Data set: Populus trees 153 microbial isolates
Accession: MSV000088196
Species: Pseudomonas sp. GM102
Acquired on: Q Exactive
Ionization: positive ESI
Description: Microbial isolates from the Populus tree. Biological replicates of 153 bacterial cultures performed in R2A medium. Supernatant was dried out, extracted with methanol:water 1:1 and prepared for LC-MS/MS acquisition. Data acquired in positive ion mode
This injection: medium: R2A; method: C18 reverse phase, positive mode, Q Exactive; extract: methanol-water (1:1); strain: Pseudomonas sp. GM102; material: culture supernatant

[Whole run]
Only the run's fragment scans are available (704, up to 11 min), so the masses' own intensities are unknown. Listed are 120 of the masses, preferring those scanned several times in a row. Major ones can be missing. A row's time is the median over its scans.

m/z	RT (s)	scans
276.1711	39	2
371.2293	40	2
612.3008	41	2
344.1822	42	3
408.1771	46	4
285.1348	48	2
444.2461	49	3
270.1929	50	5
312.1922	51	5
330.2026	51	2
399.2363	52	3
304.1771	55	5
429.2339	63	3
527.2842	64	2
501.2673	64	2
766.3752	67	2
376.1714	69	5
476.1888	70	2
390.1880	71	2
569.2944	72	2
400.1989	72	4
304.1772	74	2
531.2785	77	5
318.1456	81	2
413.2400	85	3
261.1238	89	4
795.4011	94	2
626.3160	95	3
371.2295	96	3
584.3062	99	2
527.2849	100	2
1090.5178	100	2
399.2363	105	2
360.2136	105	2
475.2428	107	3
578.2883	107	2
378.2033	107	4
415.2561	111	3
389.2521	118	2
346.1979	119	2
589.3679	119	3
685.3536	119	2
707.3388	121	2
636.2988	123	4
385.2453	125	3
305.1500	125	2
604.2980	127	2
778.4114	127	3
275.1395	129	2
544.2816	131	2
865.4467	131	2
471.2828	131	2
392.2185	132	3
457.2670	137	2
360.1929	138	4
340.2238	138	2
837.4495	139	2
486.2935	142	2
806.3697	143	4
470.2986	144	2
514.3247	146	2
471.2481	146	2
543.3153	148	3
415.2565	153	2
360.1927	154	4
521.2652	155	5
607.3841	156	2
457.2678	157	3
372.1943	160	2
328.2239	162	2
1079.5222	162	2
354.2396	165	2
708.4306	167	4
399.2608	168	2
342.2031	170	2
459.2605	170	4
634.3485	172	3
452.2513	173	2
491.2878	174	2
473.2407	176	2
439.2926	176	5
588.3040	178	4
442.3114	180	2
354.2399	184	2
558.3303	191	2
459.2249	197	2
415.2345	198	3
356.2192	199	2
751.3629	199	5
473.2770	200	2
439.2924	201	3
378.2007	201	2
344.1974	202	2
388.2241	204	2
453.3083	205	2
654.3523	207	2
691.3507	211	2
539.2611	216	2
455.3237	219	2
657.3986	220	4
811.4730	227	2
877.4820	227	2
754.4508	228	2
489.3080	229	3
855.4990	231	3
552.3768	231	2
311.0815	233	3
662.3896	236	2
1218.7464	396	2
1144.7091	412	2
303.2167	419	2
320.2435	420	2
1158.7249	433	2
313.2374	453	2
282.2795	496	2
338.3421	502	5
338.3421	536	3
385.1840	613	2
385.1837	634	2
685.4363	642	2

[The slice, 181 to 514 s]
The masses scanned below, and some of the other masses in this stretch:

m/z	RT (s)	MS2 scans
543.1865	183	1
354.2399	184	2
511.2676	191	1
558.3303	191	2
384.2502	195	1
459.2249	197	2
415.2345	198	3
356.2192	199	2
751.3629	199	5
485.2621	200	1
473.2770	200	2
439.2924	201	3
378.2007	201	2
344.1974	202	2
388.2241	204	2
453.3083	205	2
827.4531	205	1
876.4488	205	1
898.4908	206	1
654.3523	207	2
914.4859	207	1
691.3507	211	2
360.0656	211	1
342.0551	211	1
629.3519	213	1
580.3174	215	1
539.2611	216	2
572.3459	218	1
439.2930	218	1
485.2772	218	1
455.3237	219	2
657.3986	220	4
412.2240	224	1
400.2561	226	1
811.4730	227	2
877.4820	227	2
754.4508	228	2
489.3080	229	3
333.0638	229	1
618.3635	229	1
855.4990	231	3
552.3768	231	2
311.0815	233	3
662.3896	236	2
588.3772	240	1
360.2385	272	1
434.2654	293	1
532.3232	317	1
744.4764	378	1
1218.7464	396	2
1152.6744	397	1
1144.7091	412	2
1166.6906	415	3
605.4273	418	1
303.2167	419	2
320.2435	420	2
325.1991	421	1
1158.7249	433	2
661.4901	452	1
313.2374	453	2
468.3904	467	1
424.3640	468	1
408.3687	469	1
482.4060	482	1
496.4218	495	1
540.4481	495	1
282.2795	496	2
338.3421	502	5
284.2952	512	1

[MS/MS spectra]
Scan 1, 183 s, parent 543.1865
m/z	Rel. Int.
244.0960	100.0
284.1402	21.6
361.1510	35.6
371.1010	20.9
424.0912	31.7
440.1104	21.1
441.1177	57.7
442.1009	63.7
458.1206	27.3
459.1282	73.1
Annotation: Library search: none. Formula: undetermined.

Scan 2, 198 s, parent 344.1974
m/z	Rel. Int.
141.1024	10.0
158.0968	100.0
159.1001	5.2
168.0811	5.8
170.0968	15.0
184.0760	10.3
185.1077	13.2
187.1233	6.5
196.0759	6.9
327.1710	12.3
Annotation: Ion C19H26N3O3+, likely [M+H]+ of C19H25N3O3; structure open. Likely class: Carboxylic acids and derivatives.
Peak assignments: 141.1024: C7H13N2O+; 158.0968: C11H12N+; 168.0811: C12H10N+; 170.0968: C12H12N+; 184.0760: C12H10NO+; 185.1077: C12H13N2+; 187.1233: C12H15N2+; 196.0759: C13H10NO+; 327.1710: C19H23N2O3+ (loss of NH3)
Possible structures for C19H25N3O3 [M+H]+ (probability): CCC(C)C(NC(=O)C1Cc2c([nH]c3ccccc23)C(C)N1)C(=O)O (in silico), p=11%; CC(C)CC(NC(=O)C1Cc2c([nH]c3ccccc23)C(C)N1)C(=O)O (in silico), p=3%; none of these, p=86%

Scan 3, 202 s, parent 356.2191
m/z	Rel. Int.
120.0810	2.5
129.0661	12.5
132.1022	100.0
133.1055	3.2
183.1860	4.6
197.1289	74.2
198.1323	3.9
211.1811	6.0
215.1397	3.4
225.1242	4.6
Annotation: Ion C17H30N3O5+, likely [M+H]+ of C17H29N3O5; structure open.
Peak assignments: 129.0661: C5H9N2O2+; 132.1022: C6H14NO2+; 183.1860: C11H23N2+; 197.1289: C10H17N2O2+; 211.1811: C12H23N2O+; 225.1242: C11H17N2O3+

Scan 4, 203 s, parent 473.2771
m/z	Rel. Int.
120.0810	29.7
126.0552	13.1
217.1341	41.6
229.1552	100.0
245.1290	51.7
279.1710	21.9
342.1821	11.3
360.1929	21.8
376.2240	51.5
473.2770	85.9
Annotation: Ion C25H37N4O5+, likely [M+H]+ of C25H36N4O5; structure open. Likely class: Polypeptides.
Peak assignments: 126.0552: C6H8NO2+; 217.1341: C13H17N2O+; 229.1552: C11H21N2O3+; 245.1290: C14H17N2O2+; 279.1710: C15H23N2O3+; 342.1821: C19H24N3O3+; 360.1929: C19H26N3O4+; 376.2240: C20H30N3O4+ (loss of C5H7NO); 473.2770: C25H37N4O5+ precursor

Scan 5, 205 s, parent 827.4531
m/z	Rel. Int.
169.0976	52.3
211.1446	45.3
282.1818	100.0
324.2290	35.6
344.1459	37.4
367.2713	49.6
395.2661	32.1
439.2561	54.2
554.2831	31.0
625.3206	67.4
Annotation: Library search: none. Formula: undetermined. Fragments with one fitting formula: 169.0976 C8H13N2O2+.

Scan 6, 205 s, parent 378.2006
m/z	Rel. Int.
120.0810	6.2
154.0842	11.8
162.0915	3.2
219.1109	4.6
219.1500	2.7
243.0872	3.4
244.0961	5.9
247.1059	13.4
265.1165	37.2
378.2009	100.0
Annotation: Comes out with scan 3, and together they fit one molecule, C17H29N3O5, as [M+H]+ there and [M+Na]+ here. So this ion is probably C17H29N3NaO5+.
Peak assignments: 154.0842: C6H13NNaO2+; 162.0915: C10H12NO+; 219.1109: C10H16N2NaO2+; 219.1500: C13H19N2O+; 244.0961: C14H14NO3+; 247.1059: C11H16N2NaO3+; 265.1165: C11H18N2NaO4+; 378.2009: C17H29N3NaO5+ precursor
Possible structures for C17H29N3O5 [M+Na]+ (probability): CC(C)CC(NC(=O)C(CC(C)C)NC(=O)C1CCC(=O)N1)C(=O)O (in silico), p=5%; CCC(C)C(NC(=O)C1CCC(=O)N1)C(=O)NC(CC(C)C)C(=O)O (in silico), p=4%; CCC(C)C(NC(=O)C(NC(=O)C1CCC(=O)N1)C(C)CC)C(=O)O (in silico), p=3%; CCC(C)C(NC(=O)C(CC(C)C)NC(=O)C1CCC(=O)N1)C(=O)O (in silico), p=3%; none of these, p=85%

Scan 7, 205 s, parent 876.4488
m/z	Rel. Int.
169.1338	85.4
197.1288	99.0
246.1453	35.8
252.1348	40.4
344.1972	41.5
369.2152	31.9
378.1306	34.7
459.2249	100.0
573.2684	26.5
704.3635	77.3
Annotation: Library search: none. Formula: undetermined. Fragments with one fitting formula: 169.1338 C9H17N2O+.

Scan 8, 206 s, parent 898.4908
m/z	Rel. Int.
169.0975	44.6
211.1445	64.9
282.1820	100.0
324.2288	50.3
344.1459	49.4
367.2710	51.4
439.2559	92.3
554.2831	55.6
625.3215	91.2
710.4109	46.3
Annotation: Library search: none. Formula: undetermined. Fragments with one fitting formula: 169.0975 C8H13N2O2+.

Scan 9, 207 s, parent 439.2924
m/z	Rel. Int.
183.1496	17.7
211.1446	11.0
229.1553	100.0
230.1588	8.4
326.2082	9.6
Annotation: Ion C22H39N4O5+, likely [M+H]+ of C22H38N4O5; structure open. Likely class: Polypeptides.
Peak assignments: 183.1496: C10H19N2O+; 211.1446: C11H19N2O2+; 229.1553: C11H21N2O3+; 326.2082: C16H28N3O4+
Possible structures for C22H38N4O5 [M+H]+ (probability): CC(C)CC(N)C(=O)N1CCCC1C(=O)N1CCCC1C(=O)NC(CC(C)C)C(=O)O, p=13%; CCC(C)C(N)C(=O)N1CCCC1C(=O)N1CCCC1C(=O)NC(CC(C)C)C(=O)O (in silico), p=6%; CCC(C)C(N)C(=O)N1CCCC1C(=O)N1CCCC1C(=O)NC(C(=O)O)C(C)CC (in silico), p=5%; CCC(C)C(NC(=O)C1CCCN1C(=O)C1CCCN1C(=O)C(N)CC(C)C)C(=O)O (in silico), p=4%; none of these, p=72%

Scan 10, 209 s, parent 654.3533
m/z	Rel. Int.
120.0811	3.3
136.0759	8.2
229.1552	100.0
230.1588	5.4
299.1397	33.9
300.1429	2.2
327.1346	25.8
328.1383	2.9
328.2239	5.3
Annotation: Ion formula C34H48N5O8+; adduct and structure open. Likely class: Carboxylic acids and derivatives.
Peak assignments: 136.0759: C8H10NO+; 229.1552: C11H21N2O3+; 299.1397: C17H19N2O3+; 327.1346: C18H19N2O4+; 328.2239: C16H30N3O4+

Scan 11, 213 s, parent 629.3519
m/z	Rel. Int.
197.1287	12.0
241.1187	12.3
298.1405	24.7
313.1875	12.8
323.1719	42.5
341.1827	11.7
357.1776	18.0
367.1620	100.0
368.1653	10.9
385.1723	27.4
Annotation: Best ion formula, uncertain: C28H49N6O10+.
Peak assignments: 197.1287: C10H17N2O2+; 241.1187: C11H17N2O4+; 298.1405: C13H20N3O5+; 313.1875: C14H25N4O4+; 323.1719: C15H23N4O4+; 341.1827: C15H25N4O5+; 357.1776: C15H25N4O6+; 367.1620: C16H23N4O6+; 385.1723: C16H25N4O7+

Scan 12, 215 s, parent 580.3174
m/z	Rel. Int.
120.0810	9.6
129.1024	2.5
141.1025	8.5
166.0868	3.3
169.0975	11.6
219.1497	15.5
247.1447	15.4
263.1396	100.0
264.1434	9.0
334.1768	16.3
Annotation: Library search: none. Formula: undetermined. Fragments with one fitting formula: 169.0975 C8H13N2O2+, 141.1025 C7H13N2O+.

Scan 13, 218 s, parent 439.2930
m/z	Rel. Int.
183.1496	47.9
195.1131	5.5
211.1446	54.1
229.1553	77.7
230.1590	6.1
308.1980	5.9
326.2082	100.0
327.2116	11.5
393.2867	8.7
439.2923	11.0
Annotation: Ion C22H39N4O5+, likely [M+H]+ of C22H38N4O5; structure open. Likely class: Polypeptides.
Peak assignments: 183.1496: C10H19N2O+; 195.1131: C10H15N2O2+; 211.1446: C11H19N2O2+; 229.1553: C11H21N2O3+; 308.1980: C16H26N3O3+; 326.2082: C16H28N3O4+; 393.2867: C21H37N4O3+ (loss of CH2O2); 439.2923: C22H39N4O5+ precursor
Possible structures for C22H38N4O5 [M+H]+ (probability): CC(C)CC(N)C(=O)N1CCCC1C(=O)N1CCCC1C(=O)NC(CC(C)C)C(=O)O, p=9%; CCC(C)C(N)C(=O)N1CCCC1C(=O)N1CCCC1C(=O)NC(CC(C)C)C(=O)O (in silico), p=7%; CCC(C)C(NC(=O)C1CCCN1C(=O)C1CCCN1C(=O)C(N)CC(C)C)C(=O)O (in silico), p=4%; CCC(C)C(N)C(=O)N1CCCC1C(=O)N1CCCC1C(=O)NC(C(=O)O)C(C)CC (in silico), p=4%; none of these, p=76%

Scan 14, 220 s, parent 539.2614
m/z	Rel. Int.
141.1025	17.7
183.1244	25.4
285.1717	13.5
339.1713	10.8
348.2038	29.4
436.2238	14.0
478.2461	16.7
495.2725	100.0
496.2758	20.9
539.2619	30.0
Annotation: Ion C27H35N6O6+, likely [M+H]+ of C27H34N6O6; structure open. Likely class: Carboxylic acids and derivatives.
Peak assignments: 141.1025: C7H13N2O+; 183.1244: C8H15N4O+; 285.1717: C16H21N4O+; 339.1713: C20H23N2O3+; 348.2038: C17H26N5O3+; 436.2238: C25H30N3O4+; 478.2461: C26H32N5O4+ (loss of CH3NO2); 495.2725: C26H35N6O4+ (loss of CO2); 539.2619: C27H35N6O6+ precursor

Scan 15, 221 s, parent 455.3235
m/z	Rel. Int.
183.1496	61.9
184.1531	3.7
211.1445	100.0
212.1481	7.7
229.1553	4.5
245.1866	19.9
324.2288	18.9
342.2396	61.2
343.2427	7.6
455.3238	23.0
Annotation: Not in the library, but it fragments like diprotin A (CCC(C)C(N)C(=O)N1CCCC1C(=O)NC(C(=O)O)C(C)CC) offset by +113.0841 = +C6H11NO. Likely C23H42N4O5, observed as [M+H]+. The scaffold is a hypothesis.
Peak assignments: 183.1496: C10H19N2O+; 211.1445: C11H19N2O2+; 229.1553: C11H21N2O3+; 245.1866: C12H25N2O3+; 324.2288: C17H30N3O3+; 342.2396: C17H32N3O4+; 455.3238: C23H43N4O5+ precursor

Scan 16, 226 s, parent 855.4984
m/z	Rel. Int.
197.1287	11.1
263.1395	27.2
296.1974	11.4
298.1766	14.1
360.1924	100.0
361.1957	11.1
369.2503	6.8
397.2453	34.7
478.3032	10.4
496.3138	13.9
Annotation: [M+H]+ of C43H66N8O10; a weak lead is CC(C)C(NC(=O)C(NC(=O)C1CCCN1C(=O)C(N)C(C)O)C(C)C)C(=O)NC(C(=O)N1CCCC1C(=O)N1CCCC1C(=O)NC(Cc1ccccc1)C(=O)O)C(C)C or something close to it. Likely class: Polypeptides.
Peak assignments: 197.1287: C10H17N2O2+; 263.1395: C14H19N2O3+; 296.1974: C15H26N3O3+

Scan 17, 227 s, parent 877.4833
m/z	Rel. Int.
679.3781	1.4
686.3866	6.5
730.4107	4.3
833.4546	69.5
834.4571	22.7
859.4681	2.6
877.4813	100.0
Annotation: Elutes with scan 16, and together they fit one molecule, C43H66N8O10, as [M+H]+ there and [M+Na]+ here. That would make the ion C43H66N8NaO10+.
Peak assignments: 730.4107: C34H57N7NaO9+; 877.4813: C43H66N8NaO10+ precursor

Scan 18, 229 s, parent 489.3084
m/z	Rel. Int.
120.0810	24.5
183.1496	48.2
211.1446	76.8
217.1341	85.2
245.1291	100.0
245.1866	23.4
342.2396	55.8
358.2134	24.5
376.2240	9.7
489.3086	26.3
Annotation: Ion C26H41N4O5+, likely [M+H]+ of C26H40N4O5; structure open. Likely class: Polypeptides.
Peak assignments: 183.1496: C10H19N2O+; 211.1446: C11H19N2O2+; 217.1341: C13H17N2O+; 245.1291: C14H17N2O2+; 245.1866: C12H25N2O3+; 342.2396: C17H32N3O4+; 358.2134: C20H28N3O3+; 376.2240: C20H30N3O4+; 489.3086: C26H41N4O5+ precursor

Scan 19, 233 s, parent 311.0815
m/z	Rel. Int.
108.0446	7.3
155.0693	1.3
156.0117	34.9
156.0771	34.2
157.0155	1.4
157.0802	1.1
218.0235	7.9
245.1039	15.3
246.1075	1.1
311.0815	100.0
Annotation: [M+H]+, C12H14N4O4S, COc1cc(NS(=O)(=O)c2ccc(N)cc2)nc(OC)n1, Sulfadimethoxine [level 2] A positional isomer or stereoisomer could give the same spectrum. Compound class: Benzene and substituted derivatives.
Peak assignments: 108.0446: C6H6NO+; 156.0117: C6H6NO2S+ (*S(=O)(=O)c1ccc(N)cc1); 156.0771: C6H10N3O2+ (*Nc1cc(OC)nc(OC)n1); 218.0235: C6H8N3O4S+ (*S(=O)(=O)Nc1cc(OC)nc(OC)n1); 245.1039: C12H13N4O2+ (loss of H2O2S); 311.0815: C12H15N4O4S+ precursor

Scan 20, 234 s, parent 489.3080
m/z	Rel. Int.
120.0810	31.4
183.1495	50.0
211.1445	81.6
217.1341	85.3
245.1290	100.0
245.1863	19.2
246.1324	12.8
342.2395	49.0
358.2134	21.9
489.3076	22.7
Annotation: Ion C26H41N4O5+, likely [M+H]+ of C26H40N4O5; structure open. Likely class: Polypeptides.
Peak assignments: 183.1495: C10H19N2O+; 211.1445: C11H19N2O2+; 217.1341: C13H17N2O+; 245.1290: C14H17N2O2+; 245.1863: C12H25N2O3+; 342.2395: C17H32N3O4+; 358.2134: C20H28N3O3+; 489.3076: C26H41N4O5+ precursor

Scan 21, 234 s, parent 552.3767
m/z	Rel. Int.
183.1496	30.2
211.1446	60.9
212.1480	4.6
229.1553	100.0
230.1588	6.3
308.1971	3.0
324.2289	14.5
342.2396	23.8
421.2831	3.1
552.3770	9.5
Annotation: Ion C28H50N5O6+, likely [M+H]+ of C28H49N5O6; structure open.
Peak assignments: 183.1496: C10H19N2O+; 211.1446: C11H19N2O2+; 229.1553: C11H21N2O3+; 324.2289: C17H30N3O3+; 342.2396: C17H32N3O4+; 552.3770: C28H50N5O6+ precursor
Possible structures for C28H49N5O6 [M+H]+ (probability): CCC(C)C(N)C(=O)N1CCCC1C(=O)NC(C(=O)N1CCCC1C(=O)NC(C(=O)O)C(C)CC)C(C)CC (in silico), p=10%; CC(C)CC(NC(=O)C(CC(C)C)NC(=O)C1CCCN1C(=O)C(CC(C)C)NC(=O)C1CCCN1)C(=O)O, p=4%; none of these, p=86%

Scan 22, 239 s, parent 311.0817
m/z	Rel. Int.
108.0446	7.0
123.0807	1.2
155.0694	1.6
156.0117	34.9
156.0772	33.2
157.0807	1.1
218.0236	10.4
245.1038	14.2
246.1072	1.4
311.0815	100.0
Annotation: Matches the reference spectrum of Sulfadimethoxine. Formula C12H14N4O4S, ion [M+H]+, structure O=S(=O)(Nc1cc(OC)nc(OC)n1)c1ccc(N)cc1. (Benzenoids > Benzene and substituted derivatives).
Peak assignments: 108.0446: C6H6NO+; 156.0117: C6H6NO2S+ (*S(=O)(=O)c1ccc(N)cc1); 156.0772: C6H10N3O2+ (*Nc1cc(OC)nc(OC)n1); 218.0236: C6H8N3O4S+ (*S(=O)(=O)Nc1cc(OC)nc(OC)n1); 245.1038: C12H13N4O2+ (loss of H2O2S); 311.0815: C12H15N4O4S+ precursor

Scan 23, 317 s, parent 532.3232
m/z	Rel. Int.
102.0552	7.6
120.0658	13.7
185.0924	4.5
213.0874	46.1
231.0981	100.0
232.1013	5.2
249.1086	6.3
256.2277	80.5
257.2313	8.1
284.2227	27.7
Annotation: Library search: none. Formula: undetermined. Fragments with one fitting formula: 102.0552 C4H8NO2+.

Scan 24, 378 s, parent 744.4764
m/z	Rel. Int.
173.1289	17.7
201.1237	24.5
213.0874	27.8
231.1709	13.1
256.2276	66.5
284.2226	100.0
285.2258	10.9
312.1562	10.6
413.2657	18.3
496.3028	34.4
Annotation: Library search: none. Ranked ion formulas (unconfirmed): C36H66N5O11+ 0.36. Fragments with one fitting formula: 173.1289 C8H17N2O2+.

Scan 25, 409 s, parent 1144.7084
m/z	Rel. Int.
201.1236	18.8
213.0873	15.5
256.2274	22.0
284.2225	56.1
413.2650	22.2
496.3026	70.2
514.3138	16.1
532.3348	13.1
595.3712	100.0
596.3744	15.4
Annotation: Best ion formula, uncertain: C54H98N9O17+. Another ion of the same compound would help confirm this.
Peak assignments: 201.1236: C9H17N2O3+; 213.0873: C9H13N2O4+; 256.2274: C15H30NO2+; 284.2225: C16H30NO3+

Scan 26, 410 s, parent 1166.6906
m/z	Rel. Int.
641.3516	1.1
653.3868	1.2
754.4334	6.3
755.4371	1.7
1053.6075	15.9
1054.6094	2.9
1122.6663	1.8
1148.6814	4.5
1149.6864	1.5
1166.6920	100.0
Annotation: Ion C54H97N9NaO17+, likely [M+Na]+ of C54H97N9O17; structure open.
Peak assignments: 1148.6814: C54H95N9NaO16+ (loss of H2O); 1166.6920: C54H97N9NaO17+ precursor

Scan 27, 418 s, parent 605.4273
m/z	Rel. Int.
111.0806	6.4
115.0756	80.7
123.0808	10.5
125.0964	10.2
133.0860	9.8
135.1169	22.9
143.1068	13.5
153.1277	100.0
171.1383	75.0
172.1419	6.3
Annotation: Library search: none. Ranked ion formulas (unconfirmed): C32H61O10+ 0.54; C33H57N4O6+ 0.16. If right, neutral C32H60O10, [M+H]+. Under C32H61O10+: assigned product ions: 171.1383 C10H19O2+, 153.1277 C10H17O+, 143.1068 C8H15O2+, 135.1169 C10H15+, 133.0860 C6H13O3+, 125.0964 C8H13O+, 123.0808 C8H11O+, 115.0756 C6H11O2+, 111.0806 C7H11O+.

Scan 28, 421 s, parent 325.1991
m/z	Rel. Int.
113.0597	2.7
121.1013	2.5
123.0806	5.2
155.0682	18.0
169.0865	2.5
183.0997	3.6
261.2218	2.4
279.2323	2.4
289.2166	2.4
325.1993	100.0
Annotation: Best ion formula, uncertain: C16H30NaO5+. A better scan would help confirm this.
Peak assignments: 113.0597: C6H9O2+; 121.1013: C9H13+; 123.0806: C8H11O+; 155.0682: C6H12NaO3+; 169.0865: C9H13O3+; 183.0997: C8H16NaO3+; 325.1993: C16H30NaO5+ precursor

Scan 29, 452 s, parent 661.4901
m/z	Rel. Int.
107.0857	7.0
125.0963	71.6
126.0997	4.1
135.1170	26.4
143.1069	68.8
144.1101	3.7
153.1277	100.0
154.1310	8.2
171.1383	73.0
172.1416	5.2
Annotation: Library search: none. Ranked ion formulas (unconfirmed): C36H69O10+ 0.56; C37H65N4O6+ 0.21. If right, neutral C36H68O10, [M+H]+. Under C36H69O10+: fragment formulas: 171.1383 C10H19O2+, 153.1277 C10H17O+, 143.1069 C8H15O2+, 135.1170 C10H15+, 125.0963 C8H13O+, 107.0857 C8H11+.

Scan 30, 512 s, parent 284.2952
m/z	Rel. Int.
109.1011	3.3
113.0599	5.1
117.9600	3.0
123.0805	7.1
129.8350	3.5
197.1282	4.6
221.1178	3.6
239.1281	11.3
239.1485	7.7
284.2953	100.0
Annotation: Ion formula C18H38NO+; adduct and structure open. A better scan would help confirm this.

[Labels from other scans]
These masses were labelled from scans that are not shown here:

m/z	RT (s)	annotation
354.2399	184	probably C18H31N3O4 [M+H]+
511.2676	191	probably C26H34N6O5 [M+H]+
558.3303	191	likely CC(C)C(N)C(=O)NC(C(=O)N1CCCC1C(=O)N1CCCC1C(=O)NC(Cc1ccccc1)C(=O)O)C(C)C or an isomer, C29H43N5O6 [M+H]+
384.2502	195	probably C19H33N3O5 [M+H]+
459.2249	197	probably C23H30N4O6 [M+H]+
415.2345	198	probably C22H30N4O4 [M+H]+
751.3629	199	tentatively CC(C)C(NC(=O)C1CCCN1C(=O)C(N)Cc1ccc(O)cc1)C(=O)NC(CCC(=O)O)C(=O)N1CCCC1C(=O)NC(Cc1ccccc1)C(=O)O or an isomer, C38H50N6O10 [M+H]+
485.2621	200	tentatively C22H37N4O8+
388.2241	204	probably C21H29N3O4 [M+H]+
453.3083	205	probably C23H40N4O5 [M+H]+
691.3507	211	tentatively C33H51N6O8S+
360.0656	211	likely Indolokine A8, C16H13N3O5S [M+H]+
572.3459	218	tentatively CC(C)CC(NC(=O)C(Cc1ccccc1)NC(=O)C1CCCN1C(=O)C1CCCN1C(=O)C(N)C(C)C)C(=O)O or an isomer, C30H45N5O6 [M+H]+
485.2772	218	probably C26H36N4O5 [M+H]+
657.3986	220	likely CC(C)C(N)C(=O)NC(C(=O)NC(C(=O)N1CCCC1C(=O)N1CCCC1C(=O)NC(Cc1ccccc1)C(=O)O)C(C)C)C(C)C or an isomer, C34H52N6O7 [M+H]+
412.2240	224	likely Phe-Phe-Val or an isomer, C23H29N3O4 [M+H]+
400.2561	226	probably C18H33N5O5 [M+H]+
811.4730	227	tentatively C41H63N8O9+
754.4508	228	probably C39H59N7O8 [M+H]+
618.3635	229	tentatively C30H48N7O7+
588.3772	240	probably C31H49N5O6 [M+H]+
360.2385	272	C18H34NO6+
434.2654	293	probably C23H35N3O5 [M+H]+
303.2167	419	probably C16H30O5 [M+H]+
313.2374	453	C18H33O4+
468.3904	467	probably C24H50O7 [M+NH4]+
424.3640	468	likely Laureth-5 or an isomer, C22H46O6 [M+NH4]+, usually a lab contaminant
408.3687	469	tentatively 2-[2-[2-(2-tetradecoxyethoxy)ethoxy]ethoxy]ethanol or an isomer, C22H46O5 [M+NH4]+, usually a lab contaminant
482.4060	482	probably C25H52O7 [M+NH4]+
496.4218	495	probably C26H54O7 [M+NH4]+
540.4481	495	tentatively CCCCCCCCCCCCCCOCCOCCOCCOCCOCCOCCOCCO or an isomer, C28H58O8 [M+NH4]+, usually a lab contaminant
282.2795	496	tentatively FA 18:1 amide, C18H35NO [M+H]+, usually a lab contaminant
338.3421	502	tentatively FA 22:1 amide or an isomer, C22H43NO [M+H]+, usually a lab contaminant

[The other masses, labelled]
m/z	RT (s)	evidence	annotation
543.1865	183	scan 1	unassigned
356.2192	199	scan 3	probably C17H29N3O5 [M+H]+
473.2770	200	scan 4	probably C25H36N4O5 [M+H]+
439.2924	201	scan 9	probably C22H38N4O5 [M+H]+
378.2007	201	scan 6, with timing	probably [M+Na]+ of the molecule that gives 356.2192 (C17H29N3O5)
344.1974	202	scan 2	probably C19H25N3O3 [M+H]+
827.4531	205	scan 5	unassigned
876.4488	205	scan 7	unassigned
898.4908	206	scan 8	unassigned
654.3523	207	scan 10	C34H48N5O8+
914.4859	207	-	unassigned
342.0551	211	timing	probably [M+H-H2O]+ of the molecule that gives 360.0656 (likely Indolokine A8)
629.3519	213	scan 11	tentatively C28H49N6O10+
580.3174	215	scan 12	unassigned
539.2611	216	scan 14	probably C27H34N6O6 [M+H]+
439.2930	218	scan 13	probably C22H38N4O5 [M+H]+
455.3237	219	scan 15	probably C23H42N4O5 [M+H]+
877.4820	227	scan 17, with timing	probably [M+Na]+ of the molecule that gives 855.4990 (C43H66N8O10)
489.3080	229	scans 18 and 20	probably C26H40N4O5 [M+H]+
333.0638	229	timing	probably [M+Na]+ of the molecule that gives 311.0815 (putatively Sulfadimethoxine), often an added standard
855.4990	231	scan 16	tentatively CC(C)C(NC(=O)C(NC(=O)C1CCCN1C(=O)C(N)C(C)O)C(C)C)C(=O)NC(C(=O)N1CCCC1C(=O)N1CCCC1C(=O)NC(Cc1ccccc1)C(=O)O)C(C)C or an isomer, C43H66N8O10 [M+H]+
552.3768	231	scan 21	probably C28H49N5O6 [M+H]+
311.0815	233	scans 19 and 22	putatively Sulfadimethoxine, C12H14N4O4S [M+H]+, often an added standard
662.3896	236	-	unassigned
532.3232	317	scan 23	unassigned
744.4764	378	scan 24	unassigned
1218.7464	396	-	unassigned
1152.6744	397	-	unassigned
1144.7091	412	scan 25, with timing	probably [M+H]+ of the molecule that gives 1166.6906 (C54H97N9O17)
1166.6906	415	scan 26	probably C54H97N9O17 [M+Na]+
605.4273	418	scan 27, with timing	probably [2M+H]+ of the molecule that gives 303.2167 (C16H30O5)
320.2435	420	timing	probably [M+NH4]+ of the molecule that gives 303.2167 (C16H30O5)
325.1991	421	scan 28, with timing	probably [M+Na]+ of the molecule that gives 303.2167 (C16H30O5)
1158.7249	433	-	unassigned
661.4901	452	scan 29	unassigned
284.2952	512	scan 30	probably C18H38NO+

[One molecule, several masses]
- At 199 s, 2 masses probably come from one molecule, C17H29N3O5: 356.2192 [M+H]+ and 378.2007 [M+Na]+.
- At 211 s, 2 masses probably come from one molecule, likely Indolokine A8 (C16H13N3O5S): 360.0656 [M+H]+ and 342.0551 [M+H-H2O]+.
- At 231 s, 2 masses probably come from one molecule, tentatively CC(C)C(NC(=O)C(NC(=O)C1CCCN1C(=O)C(N)C(C)O)C(C)C)C(=O)NC(C(=O)N1CCCC1C(=O)N1CCCC1C(=O)NC(Cc1ccccc1)C(=O)O)C(C)C or an isomer (C43H66N8O10): 855.4990 [M+H]+ and 877.4820 [M+Na]+.
- At 233 s, 2 masses probably come from one molecule, putatively Sulfadimethoxine (C12H14N4O4S), often an added standard: 311.0815 [M+H]+ and 333.0638 [M+Na]+.
- At 415 s, 2 masses probably come from one molecule, C54H97N9O17: 1166.6906 [M+Na]+ and 1144.7091 [M+H]+.
- At 419 s, 4 masses probably come from one molecule, C16H30O5: 303.2167 [M+H]+, 325.1991 [M+Na]+, 320.2435 [M+NH4]+ and 605.4273 [2M+H]+.